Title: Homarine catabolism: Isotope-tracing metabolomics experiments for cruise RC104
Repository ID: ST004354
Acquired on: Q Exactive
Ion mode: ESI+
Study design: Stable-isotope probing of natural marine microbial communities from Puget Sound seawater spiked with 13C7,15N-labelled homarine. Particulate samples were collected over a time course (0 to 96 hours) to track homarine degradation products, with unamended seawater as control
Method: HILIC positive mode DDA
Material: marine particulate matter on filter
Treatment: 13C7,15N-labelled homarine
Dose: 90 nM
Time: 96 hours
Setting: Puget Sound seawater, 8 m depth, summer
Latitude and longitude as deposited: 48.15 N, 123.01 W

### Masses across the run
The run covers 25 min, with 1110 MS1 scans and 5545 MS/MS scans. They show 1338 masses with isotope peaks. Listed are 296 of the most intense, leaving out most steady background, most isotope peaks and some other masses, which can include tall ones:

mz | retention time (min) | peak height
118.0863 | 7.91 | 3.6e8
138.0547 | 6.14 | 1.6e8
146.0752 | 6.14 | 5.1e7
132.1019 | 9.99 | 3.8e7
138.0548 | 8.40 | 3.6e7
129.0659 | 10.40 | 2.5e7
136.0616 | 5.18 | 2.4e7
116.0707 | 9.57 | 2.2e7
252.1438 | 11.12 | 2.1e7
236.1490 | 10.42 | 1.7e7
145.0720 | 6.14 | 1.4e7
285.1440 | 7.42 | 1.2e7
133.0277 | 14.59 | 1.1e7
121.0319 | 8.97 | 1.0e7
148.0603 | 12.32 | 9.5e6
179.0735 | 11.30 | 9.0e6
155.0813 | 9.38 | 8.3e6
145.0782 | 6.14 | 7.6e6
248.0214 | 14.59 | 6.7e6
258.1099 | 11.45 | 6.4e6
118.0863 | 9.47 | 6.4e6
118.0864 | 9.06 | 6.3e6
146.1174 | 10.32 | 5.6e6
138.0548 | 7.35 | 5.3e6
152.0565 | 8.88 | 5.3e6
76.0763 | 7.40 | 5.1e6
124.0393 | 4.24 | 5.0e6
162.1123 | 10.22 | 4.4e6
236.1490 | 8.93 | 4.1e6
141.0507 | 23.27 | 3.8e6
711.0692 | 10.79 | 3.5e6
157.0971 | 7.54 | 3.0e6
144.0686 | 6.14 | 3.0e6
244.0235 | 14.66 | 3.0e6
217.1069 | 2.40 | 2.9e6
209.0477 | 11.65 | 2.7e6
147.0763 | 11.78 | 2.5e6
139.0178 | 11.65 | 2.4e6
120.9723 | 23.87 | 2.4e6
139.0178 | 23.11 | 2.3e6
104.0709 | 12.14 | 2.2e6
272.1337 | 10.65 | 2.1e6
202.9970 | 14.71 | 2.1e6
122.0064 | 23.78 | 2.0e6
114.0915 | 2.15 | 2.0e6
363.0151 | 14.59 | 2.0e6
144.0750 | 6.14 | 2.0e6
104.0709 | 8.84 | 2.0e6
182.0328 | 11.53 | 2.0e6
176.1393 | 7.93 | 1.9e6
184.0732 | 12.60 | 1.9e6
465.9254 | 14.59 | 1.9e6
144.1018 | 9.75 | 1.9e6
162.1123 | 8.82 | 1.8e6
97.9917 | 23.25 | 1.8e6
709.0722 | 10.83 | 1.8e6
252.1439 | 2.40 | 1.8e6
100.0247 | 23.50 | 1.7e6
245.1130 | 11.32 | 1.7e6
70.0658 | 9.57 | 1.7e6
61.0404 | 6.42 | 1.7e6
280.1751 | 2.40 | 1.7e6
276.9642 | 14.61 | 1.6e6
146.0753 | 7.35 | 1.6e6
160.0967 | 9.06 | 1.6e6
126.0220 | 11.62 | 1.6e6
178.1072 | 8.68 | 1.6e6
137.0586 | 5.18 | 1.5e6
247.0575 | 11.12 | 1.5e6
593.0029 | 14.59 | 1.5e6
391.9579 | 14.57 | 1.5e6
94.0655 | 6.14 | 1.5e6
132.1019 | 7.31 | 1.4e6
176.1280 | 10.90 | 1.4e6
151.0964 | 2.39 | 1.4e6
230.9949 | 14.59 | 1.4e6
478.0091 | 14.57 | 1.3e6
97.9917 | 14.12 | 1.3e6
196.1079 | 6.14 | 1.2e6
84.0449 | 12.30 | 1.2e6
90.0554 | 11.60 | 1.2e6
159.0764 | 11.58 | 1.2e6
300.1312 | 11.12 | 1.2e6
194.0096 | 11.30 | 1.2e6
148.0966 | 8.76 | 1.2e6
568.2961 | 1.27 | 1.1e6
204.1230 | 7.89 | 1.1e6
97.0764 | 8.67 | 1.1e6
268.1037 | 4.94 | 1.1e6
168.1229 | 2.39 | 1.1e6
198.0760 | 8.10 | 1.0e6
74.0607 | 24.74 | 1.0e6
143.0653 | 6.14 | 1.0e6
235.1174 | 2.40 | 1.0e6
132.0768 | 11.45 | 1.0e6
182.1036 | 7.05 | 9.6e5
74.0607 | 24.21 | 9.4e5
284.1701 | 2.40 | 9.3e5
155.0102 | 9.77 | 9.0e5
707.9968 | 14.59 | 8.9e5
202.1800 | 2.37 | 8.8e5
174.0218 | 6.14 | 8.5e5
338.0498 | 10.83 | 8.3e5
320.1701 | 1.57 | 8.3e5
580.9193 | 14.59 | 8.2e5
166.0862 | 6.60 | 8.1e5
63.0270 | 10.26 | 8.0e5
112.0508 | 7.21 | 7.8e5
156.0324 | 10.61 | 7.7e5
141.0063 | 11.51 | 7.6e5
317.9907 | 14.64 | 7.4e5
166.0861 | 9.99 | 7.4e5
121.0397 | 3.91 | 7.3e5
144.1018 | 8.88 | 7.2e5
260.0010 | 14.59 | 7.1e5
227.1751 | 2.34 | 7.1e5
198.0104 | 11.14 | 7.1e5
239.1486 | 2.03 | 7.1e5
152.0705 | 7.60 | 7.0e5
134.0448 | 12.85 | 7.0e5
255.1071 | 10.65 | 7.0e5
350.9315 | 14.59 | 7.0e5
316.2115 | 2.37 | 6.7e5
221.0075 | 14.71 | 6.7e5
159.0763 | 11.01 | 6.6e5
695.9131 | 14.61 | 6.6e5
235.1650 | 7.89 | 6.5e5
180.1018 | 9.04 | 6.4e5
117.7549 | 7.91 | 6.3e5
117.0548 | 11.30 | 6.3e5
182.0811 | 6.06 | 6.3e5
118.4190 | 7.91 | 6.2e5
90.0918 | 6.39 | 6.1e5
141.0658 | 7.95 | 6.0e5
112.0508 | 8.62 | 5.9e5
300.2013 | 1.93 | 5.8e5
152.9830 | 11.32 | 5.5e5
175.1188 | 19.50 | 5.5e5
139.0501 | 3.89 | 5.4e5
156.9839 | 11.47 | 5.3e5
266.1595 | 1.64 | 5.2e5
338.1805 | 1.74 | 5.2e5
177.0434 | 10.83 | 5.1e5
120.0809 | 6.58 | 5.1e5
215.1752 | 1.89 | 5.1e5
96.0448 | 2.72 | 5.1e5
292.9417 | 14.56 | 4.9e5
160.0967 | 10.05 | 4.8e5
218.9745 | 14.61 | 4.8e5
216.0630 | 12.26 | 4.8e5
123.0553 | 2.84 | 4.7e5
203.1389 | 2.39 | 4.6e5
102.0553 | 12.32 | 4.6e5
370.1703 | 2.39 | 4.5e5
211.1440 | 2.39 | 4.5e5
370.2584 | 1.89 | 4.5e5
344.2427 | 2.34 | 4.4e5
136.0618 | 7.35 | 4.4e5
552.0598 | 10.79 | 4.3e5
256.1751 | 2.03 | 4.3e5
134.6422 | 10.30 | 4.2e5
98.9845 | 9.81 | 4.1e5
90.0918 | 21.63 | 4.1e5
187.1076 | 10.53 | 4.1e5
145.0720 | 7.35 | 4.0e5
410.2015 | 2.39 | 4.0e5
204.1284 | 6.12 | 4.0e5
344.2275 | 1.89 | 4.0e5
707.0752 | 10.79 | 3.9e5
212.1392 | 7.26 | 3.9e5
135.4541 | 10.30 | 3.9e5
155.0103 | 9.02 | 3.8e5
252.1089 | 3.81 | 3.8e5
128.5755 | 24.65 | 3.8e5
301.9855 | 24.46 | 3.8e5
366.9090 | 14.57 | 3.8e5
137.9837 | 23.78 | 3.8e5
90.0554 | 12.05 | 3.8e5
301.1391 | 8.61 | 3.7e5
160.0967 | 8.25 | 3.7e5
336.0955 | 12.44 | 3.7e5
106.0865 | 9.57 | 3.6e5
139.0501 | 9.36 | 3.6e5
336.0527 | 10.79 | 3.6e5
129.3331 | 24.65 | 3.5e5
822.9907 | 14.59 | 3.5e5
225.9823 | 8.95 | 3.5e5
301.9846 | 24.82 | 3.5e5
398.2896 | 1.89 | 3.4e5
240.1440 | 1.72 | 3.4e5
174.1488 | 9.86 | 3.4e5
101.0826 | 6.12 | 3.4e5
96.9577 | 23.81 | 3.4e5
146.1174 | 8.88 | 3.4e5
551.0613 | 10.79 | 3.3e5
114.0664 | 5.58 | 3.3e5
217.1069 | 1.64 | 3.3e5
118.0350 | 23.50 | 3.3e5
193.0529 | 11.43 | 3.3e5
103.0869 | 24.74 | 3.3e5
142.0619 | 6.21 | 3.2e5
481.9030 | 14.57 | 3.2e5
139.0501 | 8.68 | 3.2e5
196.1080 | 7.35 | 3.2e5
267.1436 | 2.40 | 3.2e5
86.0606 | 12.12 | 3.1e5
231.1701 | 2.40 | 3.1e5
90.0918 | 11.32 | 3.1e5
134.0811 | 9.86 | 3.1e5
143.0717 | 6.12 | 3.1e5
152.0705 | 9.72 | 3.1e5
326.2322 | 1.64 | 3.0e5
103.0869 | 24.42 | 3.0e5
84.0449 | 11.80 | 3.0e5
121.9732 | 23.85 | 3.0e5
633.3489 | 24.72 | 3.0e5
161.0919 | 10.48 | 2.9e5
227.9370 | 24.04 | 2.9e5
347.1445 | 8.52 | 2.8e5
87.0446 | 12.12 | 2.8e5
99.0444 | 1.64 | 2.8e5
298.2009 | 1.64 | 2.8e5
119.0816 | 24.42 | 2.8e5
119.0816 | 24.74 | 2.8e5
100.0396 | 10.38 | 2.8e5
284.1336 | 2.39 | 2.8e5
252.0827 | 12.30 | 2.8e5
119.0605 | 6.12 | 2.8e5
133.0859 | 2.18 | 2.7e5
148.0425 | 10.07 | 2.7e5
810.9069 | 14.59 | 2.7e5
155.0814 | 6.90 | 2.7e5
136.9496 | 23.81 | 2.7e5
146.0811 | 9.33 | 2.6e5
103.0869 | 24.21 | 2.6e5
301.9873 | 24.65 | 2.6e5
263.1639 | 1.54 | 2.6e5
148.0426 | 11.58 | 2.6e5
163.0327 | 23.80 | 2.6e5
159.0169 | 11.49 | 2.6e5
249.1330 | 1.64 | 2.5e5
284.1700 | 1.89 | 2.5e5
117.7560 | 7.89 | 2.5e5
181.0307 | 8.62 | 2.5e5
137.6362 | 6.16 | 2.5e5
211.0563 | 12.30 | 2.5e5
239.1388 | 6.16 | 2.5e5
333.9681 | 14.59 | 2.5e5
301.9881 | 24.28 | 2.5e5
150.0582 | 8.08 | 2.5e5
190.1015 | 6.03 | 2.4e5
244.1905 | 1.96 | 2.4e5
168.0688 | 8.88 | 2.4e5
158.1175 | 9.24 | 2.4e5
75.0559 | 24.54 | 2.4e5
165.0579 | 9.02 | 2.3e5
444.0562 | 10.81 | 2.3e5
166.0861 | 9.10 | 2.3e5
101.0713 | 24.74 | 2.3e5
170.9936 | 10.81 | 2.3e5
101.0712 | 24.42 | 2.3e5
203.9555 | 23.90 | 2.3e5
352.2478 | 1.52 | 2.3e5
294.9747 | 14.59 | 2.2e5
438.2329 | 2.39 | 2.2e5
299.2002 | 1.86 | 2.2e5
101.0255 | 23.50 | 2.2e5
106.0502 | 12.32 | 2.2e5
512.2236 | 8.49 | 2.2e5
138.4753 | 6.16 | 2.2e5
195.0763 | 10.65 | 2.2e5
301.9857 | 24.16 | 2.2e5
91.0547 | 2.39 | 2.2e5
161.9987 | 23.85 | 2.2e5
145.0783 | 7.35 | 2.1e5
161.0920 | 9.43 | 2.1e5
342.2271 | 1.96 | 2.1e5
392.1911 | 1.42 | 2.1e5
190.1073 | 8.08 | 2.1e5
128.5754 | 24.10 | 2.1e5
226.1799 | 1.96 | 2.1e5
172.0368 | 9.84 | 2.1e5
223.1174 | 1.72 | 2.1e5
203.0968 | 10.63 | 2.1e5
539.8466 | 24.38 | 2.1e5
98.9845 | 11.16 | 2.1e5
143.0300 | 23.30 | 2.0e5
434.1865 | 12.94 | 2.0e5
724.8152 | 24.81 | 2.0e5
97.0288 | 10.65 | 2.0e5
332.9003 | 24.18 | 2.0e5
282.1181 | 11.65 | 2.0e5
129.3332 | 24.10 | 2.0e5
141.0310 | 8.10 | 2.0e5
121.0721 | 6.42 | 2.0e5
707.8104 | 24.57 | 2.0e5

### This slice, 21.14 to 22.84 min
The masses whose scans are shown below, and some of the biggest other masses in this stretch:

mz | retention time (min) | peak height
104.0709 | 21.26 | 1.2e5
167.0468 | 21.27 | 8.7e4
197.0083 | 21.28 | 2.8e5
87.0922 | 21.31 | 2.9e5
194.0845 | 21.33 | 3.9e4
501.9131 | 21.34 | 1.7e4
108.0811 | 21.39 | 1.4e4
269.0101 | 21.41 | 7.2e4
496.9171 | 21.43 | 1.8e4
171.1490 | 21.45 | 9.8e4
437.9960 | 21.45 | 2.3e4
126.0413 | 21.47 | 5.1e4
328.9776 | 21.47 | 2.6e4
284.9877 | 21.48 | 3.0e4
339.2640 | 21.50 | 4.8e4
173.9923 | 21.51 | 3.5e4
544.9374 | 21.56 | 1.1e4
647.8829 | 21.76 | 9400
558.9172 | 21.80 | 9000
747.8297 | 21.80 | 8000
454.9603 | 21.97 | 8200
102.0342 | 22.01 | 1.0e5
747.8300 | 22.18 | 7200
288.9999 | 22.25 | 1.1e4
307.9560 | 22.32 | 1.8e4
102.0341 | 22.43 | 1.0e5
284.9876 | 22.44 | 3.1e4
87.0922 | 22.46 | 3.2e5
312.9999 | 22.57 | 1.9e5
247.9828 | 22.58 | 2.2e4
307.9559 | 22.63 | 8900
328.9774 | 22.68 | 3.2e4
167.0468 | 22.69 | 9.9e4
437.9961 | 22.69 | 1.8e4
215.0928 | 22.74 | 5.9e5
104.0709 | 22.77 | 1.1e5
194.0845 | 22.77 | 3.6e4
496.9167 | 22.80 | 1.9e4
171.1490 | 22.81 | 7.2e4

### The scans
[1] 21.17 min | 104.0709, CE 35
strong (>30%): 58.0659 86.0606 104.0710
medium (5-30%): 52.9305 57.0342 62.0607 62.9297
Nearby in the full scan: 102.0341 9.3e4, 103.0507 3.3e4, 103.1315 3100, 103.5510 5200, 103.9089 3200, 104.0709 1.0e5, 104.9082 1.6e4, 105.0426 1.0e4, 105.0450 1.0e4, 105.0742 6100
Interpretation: Tentatively 3-aminoisobutanoic acid, CC(CN)C(=O)O or a related isomer (C4H9NO2, [M+H]+). (p = 0.57).
Annotated peaks: 57.0342: C3H5O+; 58.0659: C3H8N+; 62.0607: C2H8NO+; 86.0606: C4H8NO+; 104.0710: C4H10NO2+ precursor
Candidates for C4H9NO2 [M+H]+, with the chance of each: 3-aminoisobutanoic acid, CC(CN)C(=O)O: 0.35; none of these: 0.65

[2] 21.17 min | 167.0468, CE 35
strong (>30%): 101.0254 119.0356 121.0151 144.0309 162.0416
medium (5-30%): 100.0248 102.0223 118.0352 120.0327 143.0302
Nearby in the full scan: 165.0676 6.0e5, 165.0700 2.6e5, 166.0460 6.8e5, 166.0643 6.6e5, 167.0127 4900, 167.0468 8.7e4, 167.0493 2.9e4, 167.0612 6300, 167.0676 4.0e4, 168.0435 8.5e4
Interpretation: Not annotated.

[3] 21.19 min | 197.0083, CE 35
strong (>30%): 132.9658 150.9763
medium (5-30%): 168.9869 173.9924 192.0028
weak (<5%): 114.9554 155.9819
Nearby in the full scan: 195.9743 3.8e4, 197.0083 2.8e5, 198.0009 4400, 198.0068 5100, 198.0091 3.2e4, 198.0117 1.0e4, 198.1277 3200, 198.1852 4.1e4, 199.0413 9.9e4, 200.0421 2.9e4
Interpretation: Reads as inorganic or metal-containing ion. (p = 0.80)

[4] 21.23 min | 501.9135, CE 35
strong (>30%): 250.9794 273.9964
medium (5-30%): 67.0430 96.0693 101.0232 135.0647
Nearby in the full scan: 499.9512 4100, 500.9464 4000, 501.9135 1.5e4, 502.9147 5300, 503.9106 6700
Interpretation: Reads as inorganic or metal-containing ion. This scan alone may not settle the call. (p = 0.78)

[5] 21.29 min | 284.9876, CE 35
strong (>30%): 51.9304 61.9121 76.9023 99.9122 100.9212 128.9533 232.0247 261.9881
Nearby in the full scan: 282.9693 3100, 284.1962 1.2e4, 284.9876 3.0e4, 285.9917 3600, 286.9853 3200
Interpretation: Reads as inorganic or metal-containing ion. (p = 0.65)

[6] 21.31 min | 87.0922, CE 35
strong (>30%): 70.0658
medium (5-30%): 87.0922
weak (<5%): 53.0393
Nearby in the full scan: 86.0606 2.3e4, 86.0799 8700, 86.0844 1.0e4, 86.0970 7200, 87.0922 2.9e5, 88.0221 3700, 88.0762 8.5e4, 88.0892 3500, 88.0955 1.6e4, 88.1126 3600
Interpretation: Likely formula C4H10N2 ([M+H]+, ion C4H11N2+). (p = 0.85).
Annotated peaks: 70.0658: C4H8N+; 87.0922: C4H11N2+ precursor
Candidates for C4H10N2 [M+H]+, with the chance of each: 2-methylprop-1-ene-1,1-diamine, CC(C)=C(N)N: 0.11; 1-imino-2-methylpropan-2-amine, CC(C)(N)C=N: 0.04; but-3-ene-1,1-diamine, C=CCC(N)N: 0.04; 2-(methylideneamino)propan-2-amine, C=NC(C)(C)N: 0.04; pyrrolidin-3-amine, NC1CCNC1: 0.03; none of these: 0.74

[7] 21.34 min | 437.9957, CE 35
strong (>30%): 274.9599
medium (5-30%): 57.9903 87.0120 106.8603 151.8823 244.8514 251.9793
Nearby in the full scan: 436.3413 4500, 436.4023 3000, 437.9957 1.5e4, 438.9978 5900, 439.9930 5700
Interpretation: Reads as inorganic or metal-containing ion. (p = 0.65)

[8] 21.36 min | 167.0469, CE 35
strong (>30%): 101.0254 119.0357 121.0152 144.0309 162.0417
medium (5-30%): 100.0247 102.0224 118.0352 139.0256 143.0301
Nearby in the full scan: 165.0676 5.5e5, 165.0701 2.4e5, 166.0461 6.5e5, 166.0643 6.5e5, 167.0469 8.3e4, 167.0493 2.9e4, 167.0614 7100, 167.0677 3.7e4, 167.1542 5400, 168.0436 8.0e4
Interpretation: Unknown. The spectrum may be mixed.

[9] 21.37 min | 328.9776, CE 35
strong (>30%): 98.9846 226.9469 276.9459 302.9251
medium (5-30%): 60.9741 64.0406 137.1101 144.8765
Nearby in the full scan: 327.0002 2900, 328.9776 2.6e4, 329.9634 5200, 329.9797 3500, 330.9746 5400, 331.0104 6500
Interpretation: Reads as inorganic or metal-containing ion. (p = 0.65)

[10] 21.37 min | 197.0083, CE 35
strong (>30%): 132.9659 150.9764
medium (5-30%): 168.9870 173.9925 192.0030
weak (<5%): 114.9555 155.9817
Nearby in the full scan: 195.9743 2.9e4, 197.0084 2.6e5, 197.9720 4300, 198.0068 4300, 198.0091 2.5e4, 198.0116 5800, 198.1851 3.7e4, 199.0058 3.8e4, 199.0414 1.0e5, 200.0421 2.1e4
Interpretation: Reads as inorganic or metal-containing ion. (p = 0.80)

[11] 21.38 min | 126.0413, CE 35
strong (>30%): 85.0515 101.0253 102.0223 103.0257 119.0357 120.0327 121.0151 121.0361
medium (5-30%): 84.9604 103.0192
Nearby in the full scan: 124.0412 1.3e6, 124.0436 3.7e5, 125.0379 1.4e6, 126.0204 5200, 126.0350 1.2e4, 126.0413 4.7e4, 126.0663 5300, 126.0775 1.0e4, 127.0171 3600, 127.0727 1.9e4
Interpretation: Not annotated.

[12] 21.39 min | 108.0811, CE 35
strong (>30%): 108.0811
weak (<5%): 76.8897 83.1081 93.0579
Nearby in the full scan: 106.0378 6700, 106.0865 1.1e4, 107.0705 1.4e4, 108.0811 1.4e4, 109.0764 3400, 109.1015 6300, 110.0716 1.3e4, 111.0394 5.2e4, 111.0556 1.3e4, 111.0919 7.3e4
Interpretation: Ion formula probably C7H10N+. May be an in-source fragment.

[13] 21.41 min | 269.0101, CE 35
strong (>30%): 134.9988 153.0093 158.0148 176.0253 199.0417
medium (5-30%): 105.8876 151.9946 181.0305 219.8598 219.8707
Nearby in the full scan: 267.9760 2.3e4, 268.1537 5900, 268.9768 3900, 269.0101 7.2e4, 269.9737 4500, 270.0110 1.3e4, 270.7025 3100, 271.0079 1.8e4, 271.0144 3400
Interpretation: Reads as metal adduct ion. (p = 0.51)

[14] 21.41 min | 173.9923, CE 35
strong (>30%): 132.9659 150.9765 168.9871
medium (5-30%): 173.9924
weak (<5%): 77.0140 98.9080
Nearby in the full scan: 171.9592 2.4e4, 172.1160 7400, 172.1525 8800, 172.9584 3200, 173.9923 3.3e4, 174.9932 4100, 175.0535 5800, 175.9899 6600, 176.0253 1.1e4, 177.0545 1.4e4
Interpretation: Reads as inorganic or metal-containing ion. (p = 0.80)

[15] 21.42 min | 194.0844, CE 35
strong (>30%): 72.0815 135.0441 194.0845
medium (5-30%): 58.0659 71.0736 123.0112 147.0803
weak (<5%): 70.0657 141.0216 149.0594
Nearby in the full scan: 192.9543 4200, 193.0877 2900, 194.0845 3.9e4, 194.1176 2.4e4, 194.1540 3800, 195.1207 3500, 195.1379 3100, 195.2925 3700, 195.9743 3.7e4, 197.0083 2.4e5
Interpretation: Ion formula probably C7H16NO3S+. (p = 0.77).
Annotated peaks: 58.0659: C3H8N+; 72.0815: C4H10N+; 123.0112: C3H7O3S+; 194.0845: C7H16NO3S+ precursor

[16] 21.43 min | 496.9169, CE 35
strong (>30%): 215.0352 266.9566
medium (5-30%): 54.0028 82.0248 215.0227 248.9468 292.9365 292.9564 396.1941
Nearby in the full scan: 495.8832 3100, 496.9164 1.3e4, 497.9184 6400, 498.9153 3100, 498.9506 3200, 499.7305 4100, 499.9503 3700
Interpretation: Reads as inorganic or metal-containing ion. This scan alone may not settle the call. (p = 0.78)

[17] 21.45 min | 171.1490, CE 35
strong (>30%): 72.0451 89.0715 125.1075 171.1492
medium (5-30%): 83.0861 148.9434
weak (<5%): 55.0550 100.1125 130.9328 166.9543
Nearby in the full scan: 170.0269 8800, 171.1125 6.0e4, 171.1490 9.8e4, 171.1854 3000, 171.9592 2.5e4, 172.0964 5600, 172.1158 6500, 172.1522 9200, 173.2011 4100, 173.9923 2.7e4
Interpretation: Likely formula C9H18N2O ([M+H]+, ion C9H19N2O+). This scan alone may not settle the call. (p = 0.76).
Annotated peaks: 72.0451: C3H6NO+; 83.0861: C6H11+; 89.0715: C3H9N2O+; 100.1125: C6H14N+; 125.1075: C7H13N2+; 171.1492: C9H19N2O+ precursor

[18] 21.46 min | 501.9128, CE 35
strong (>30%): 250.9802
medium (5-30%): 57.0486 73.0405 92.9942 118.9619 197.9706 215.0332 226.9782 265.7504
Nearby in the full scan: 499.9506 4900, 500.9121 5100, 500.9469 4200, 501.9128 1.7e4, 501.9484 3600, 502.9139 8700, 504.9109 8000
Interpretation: Reads as inorganic or metal-containing ion. (p = 0.65)

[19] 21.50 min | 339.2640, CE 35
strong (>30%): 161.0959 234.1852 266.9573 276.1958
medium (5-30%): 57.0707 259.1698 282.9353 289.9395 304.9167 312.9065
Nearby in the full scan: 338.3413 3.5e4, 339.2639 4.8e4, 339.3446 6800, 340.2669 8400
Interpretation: No annotation.

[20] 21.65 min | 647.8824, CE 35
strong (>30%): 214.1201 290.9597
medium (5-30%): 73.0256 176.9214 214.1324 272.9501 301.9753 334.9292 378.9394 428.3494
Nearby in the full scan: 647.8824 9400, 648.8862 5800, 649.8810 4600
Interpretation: Reads as inorganic or metal-containing ion. This scan alone may not settle the call. (p = 0.78)

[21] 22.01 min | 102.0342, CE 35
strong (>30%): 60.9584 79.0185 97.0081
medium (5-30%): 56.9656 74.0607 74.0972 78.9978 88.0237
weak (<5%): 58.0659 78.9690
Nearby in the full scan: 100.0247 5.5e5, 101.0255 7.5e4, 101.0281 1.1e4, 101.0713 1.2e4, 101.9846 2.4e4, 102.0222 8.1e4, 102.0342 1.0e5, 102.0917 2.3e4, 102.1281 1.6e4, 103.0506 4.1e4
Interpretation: No confident match or formula. The spectrum may be mixed.

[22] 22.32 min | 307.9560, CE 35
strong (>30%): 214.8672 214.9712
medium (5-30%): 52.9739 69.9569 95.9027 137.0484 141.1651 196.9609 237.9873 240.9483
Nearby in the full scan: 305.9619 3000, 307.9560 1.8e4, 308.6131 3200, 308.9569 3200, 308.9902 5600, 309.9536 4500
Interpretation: Reads as inorganic or metal-containing ion. (p = 0.80)

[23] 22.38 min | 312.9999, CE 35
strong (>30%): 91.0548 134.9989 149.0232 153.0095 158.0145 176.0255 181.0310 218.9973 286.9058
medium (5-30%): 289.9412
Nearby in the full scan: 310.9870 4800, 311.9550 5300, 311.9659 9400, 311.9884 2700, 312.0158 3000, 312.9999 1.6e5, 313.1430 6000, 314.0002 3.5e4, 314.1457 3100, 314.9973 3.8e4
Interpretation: Low-mass fragments fit 149.0232 C8H5O3+, 91.0548 C7H7+.

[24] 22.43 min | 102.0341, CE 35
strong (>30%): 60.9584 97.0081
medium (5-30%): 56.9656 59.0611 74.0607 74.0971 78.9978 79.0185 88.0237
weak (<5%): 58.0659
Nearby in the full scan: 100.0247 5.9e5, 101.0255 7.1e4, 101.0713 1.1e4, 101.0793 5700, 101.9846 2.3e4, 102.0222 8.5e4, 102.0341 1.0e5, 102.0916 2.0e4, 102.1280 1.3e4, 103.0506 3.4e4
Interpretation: Unassigned. The spectrum may be mixed.

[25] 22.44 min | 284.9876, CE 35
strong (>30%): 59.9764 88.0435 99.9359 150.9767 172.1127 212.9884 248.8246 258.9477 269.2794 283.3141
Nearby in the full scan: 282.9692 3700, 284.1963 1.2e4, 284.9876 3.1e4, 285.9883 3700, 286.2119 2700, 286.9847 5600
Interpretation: Reads as inorganic or metal-containing ion. (p = 0.65)

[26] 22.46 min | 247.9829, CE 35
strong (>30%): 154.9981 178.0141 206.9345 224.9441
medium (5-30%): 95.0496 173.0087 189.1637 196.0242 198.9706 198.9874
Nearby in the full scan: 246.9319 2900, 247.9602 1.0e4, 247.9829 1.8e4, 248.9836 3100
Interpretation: Low-mass fragments fit 173.0087 C6H5O6+.

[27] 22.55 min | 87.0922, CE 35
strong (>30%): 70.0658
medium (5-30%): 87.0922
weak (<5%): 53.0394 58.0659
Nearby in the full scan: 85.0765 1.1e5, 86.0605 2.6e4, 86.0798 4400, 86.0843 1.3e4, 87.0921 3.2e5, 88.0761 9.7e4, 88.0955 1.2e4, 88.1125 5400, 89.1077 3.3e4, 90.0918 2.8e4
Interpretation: Likely formula C4H10N2 ([M+H]+, ion C4H11N2+). (p = 0.85).
Annotated peaks: 70.0658: C4H8N+; 87.0922: C4H11N2+ precursor
Candidates for C4H10N2 [M+H]+, with the chance of each: 2-methylprop-1-ene-1,1-diamine, CC(C)=C(N)N: 0.11; 1-imino-2-methylpropan-2-amine, CC(C)(N)C=N: 0.04; but-3-ene-1,1-diamine, C=CCC(N)N: 0.04; 2-(methylideneamino)propan-2-amine, C=NC(C)(C)N: 0.04; pyrrolidin-3-amine, NC1CCNC1: 0.03; none of these: 0.74

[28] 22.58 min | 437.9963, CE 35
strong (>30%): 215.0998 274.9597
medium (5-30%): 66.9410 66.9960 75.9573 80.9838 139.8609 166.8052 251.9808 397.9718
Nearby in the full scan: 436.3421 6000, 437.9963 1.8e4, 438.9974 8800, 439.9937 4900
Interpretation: Reads as inorganic or metal-containing ion. (p = 0.65)

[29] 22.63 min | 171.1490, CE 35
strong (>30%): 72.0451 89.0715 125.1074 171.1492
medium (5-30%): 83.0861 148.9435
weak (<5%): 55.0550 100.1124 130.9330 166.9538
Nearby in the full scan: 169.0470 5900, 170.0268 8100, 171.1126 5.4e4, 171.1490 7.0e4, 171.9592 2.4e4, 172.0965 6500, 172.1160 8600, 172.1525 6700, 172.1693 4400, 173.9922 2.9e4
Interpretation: Likely formula C9H18N2O ([M+H]+, ion C9H19N2O+). This scan alone may not settle the call. (p = 0.90).
Annotated peaks: 72.0451: C3H6NO+; 83.0861: C6H11+; 89.0715: C3H9N2O+; 125.1074: C7H13N2+; 171.1492: C9H19N2O+ precursor
Candidates for C9H18N2O [M+H]+, with the chance of each: 3-Cyclohexyl-1,1-dimethylurea, CN(C)C(=O)NC1CCCCC1: 0.14; none of these: 0.86

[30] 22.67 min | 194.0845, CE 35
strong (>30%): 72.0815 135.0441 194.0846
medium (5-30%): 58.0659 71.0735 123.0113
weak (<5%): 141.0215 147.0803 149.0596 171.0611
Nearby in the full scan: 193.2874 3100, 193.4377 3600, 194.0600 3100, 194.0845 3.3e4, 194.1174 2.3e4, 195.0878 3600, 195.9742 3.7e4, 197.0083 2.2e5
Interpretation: Ion formula probably C7H16NO3S+. (p = 0.77).
Annotated peaks: 58.0659: C3H8N+; 72.0815: C4H10N+; 123.0113: C3H7O3S+; 194.0846: C7H16NO3S+ precursor

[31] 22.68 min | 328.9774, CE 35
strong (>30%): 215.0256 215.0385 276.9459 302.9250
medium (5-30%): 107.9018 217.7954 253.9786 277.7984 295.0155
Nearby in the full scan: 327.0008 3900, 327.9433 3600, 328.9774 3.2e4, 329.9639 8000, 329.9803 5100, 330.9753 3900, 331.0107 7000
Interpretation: Reads as inorganic or metal-containing ion. This scan alone may not settle the call. (p = 0.78)

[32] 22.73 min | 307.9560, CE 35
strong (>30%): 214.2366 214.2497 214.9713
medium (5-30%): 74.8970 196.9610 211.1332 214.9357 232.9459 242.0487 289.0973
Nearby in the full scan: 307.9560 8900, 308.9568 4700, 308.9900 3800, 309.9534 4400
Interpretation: Reads as inorganic or metal-containing ion. This scan alone may not settle the call. (p = 0.78)

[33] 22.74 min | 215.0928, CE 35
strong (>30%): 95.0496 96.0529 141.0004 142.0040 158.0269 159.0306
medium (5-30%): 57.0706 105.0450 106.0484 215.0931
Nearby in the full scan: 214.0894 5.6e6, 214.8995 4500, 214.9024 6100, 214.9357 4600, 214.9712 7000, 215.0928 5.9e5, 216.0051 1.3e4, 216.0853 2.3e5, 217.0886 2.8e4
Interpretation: Losses from the precursor: C4H8 to 159.0306. Low-mass fragments fit 105.0450 C6H5N2+, 95.0496 C6H7O+.

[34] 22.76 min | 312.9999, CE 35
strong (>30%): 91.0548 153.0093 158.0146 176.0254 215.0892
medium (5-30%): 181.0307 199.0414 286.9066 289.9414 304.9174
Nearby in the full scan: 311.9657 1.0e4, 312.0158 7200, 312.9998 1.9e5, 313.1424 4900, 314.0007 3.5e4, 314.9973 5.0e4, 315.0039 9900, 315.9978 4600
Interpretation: Low-mass fragments fit 91.0548 C7H7+.

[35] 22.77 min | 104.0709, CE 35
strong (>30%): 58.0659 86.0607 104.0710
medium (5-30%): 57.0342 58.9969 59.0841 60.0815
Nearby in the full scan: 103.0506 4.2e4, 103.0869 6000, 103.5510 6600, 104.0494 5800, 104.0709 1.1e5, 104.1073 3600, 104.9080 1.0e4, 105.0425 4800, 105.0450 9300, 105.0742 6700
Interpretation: Tentatively 3-aminoisobutanoic acid, CC(CN)C(=O)O or a related isomer (C4H9NO2, [M+H]+). (p = 0.57).
Annotated peaks: 57.0342: C3H5O+; 58.0659: C3H8N+; 60.0815: C3H10N+; 86.0607: C4H8NO+; 104.0710: C4H10NO2+ precursor
Candidates for C4H9NO2 [M+H]+, with the chance of each: 3-aminoisobutanoic acid, CC(CN)C(=O)O: 0.35; none of these: 0.65

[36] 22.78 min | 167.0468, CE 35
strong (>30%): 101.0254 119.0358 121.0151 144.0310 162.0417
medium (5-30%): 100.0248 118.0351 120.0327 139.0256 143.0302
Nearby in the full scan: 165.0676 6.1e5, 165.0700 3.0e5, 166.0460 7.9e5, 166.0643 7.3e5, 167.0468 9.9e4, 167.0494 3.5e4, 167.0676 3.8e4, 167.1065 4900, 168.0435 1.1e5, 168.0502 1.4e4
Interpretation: No annotation.

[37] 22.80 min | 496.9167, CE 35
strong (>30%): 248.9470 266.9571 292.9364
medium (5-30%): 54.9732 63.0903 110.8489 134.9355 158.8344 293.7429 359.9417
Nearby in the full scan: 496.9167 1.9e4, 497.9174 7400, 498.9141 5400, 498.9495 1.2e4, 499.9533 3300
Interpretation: Reads as inorganic or metal-containing ion. (p = 0.80)

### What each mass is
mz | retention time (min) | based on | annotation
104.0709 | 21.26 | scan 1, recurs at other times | tentatively 3-aminoisobutanoic acid or an isomer, C4H9NO2 [M+H]+ (perhaps background, or a peak's tail)
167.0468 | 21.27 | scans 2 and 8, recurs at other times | no label (perhaps background, or a peak's tail)
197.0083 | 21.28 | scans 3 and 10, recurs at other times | probably an inorganic or metal-containing ion (perhaps background, or a peak's tail)
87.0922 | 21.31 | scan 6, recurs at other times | probably C4H10N2 [M+H]+ (perhaps background, or a peak's tail)
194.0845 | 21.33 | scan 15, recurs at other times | tentatively C7H16NO3S+ (perhaps background, or a peak's tail)
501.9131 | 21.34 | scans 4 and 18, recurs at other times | probably an inorganic or metal-containing ion (perhaps background, or a peak's tail)
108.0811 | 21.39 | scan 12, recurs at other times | tentatively C7H10N+ (perhaps background, or a peak's tail)
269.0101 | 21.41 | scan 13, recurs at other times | probably a metal adduct ion (perhaps background, or a peak's tail)
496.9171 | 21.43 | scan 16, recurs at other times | probably an inorganic or metal-containing ion (perhaps background, or a peak's tail)
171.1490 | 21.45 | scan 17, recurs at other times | probably C9H18N2O [M+H]+ (perhaps background, or a peak's tail)
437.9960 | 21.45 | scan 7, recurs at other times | probably an inorganic or metal-containing ion (perhaps background, or a peak's tail)
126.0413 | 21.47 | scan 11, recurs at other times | no label (perhaps background, or a peak's tail)
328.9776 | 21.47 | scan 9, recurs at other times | probably an inorganic or metal-containing ion (perhaps background, or a peak's tail)
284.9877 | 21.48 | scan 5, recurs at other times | probably an inorganic or metal-containing ion (perhaps background, or a peak's tail)
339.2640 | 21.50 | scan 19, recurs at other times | no label (perhaps background, or a peak's tail)
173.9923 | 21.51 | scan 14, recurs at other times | probably an inorganic or metal-containing ion (perhaps background, or a peak's tail)
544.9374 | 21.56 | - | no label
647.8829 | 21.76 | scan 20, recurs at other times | probably an inorganic or metal-containing ion (perhaps background, or a peak's tail)
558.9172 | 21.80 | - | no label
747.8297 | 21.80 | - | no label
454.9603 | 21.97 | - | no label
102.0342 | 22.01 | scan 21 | no label
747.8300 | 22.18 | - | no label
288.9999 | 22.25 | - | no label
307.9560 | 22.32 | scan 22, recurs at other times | probably an inorganic or metal-containing ion (perhaps background, or a peak's tail)
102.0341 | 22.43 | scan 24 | no label
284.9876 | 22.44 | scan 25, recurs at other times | probably an inorganic or metal-containing ion (perhaps background, or a peak's tail)
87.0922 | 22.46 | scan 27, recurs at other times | probably C4H10N2 [M+H]+ (perhaps background, or a peak's tail)
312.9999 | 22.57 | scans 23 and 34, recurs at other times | no label (perhaps background, or a peak's tail)
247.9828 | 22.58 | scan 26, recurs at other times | no label (perhaps background, or a peak's tail)
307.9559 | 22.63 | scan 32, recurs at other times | probably an inorganic or metal-containing ion (perhaps background, or a peak's tail)
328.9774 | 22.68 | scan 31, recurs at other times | probably an inorganic or metal-containing ion (perhaps background, or a peak's tail)
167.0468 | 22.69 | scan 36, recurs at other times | no label (perhaps background, or a peak's tail)
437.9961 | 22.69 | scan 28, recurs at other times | probably an inorganic or metal-containing ion (perhaps background, or a peak's tail)
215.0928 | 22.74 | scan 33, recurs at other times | no label (perhaps background, or a peak's tail)
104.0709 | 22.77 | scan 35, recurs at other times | tentatively 3-aminoisobutanoic acid or an isomer, C4H9NO2 [M+H]+ (perhaps background, or a peak's tail)
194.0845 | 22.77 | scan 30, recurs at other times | tentatively C7H16NO3S+ (perhaps background, or a peak's tail)
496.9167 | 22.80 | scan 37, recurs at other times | probably an inorganic or metal-containing ion (perhaps background, or a peak's tail)
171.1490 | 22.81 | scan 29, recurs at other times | probably C9H18N2O [M+H]+ (perhaps background, or a peak's tail)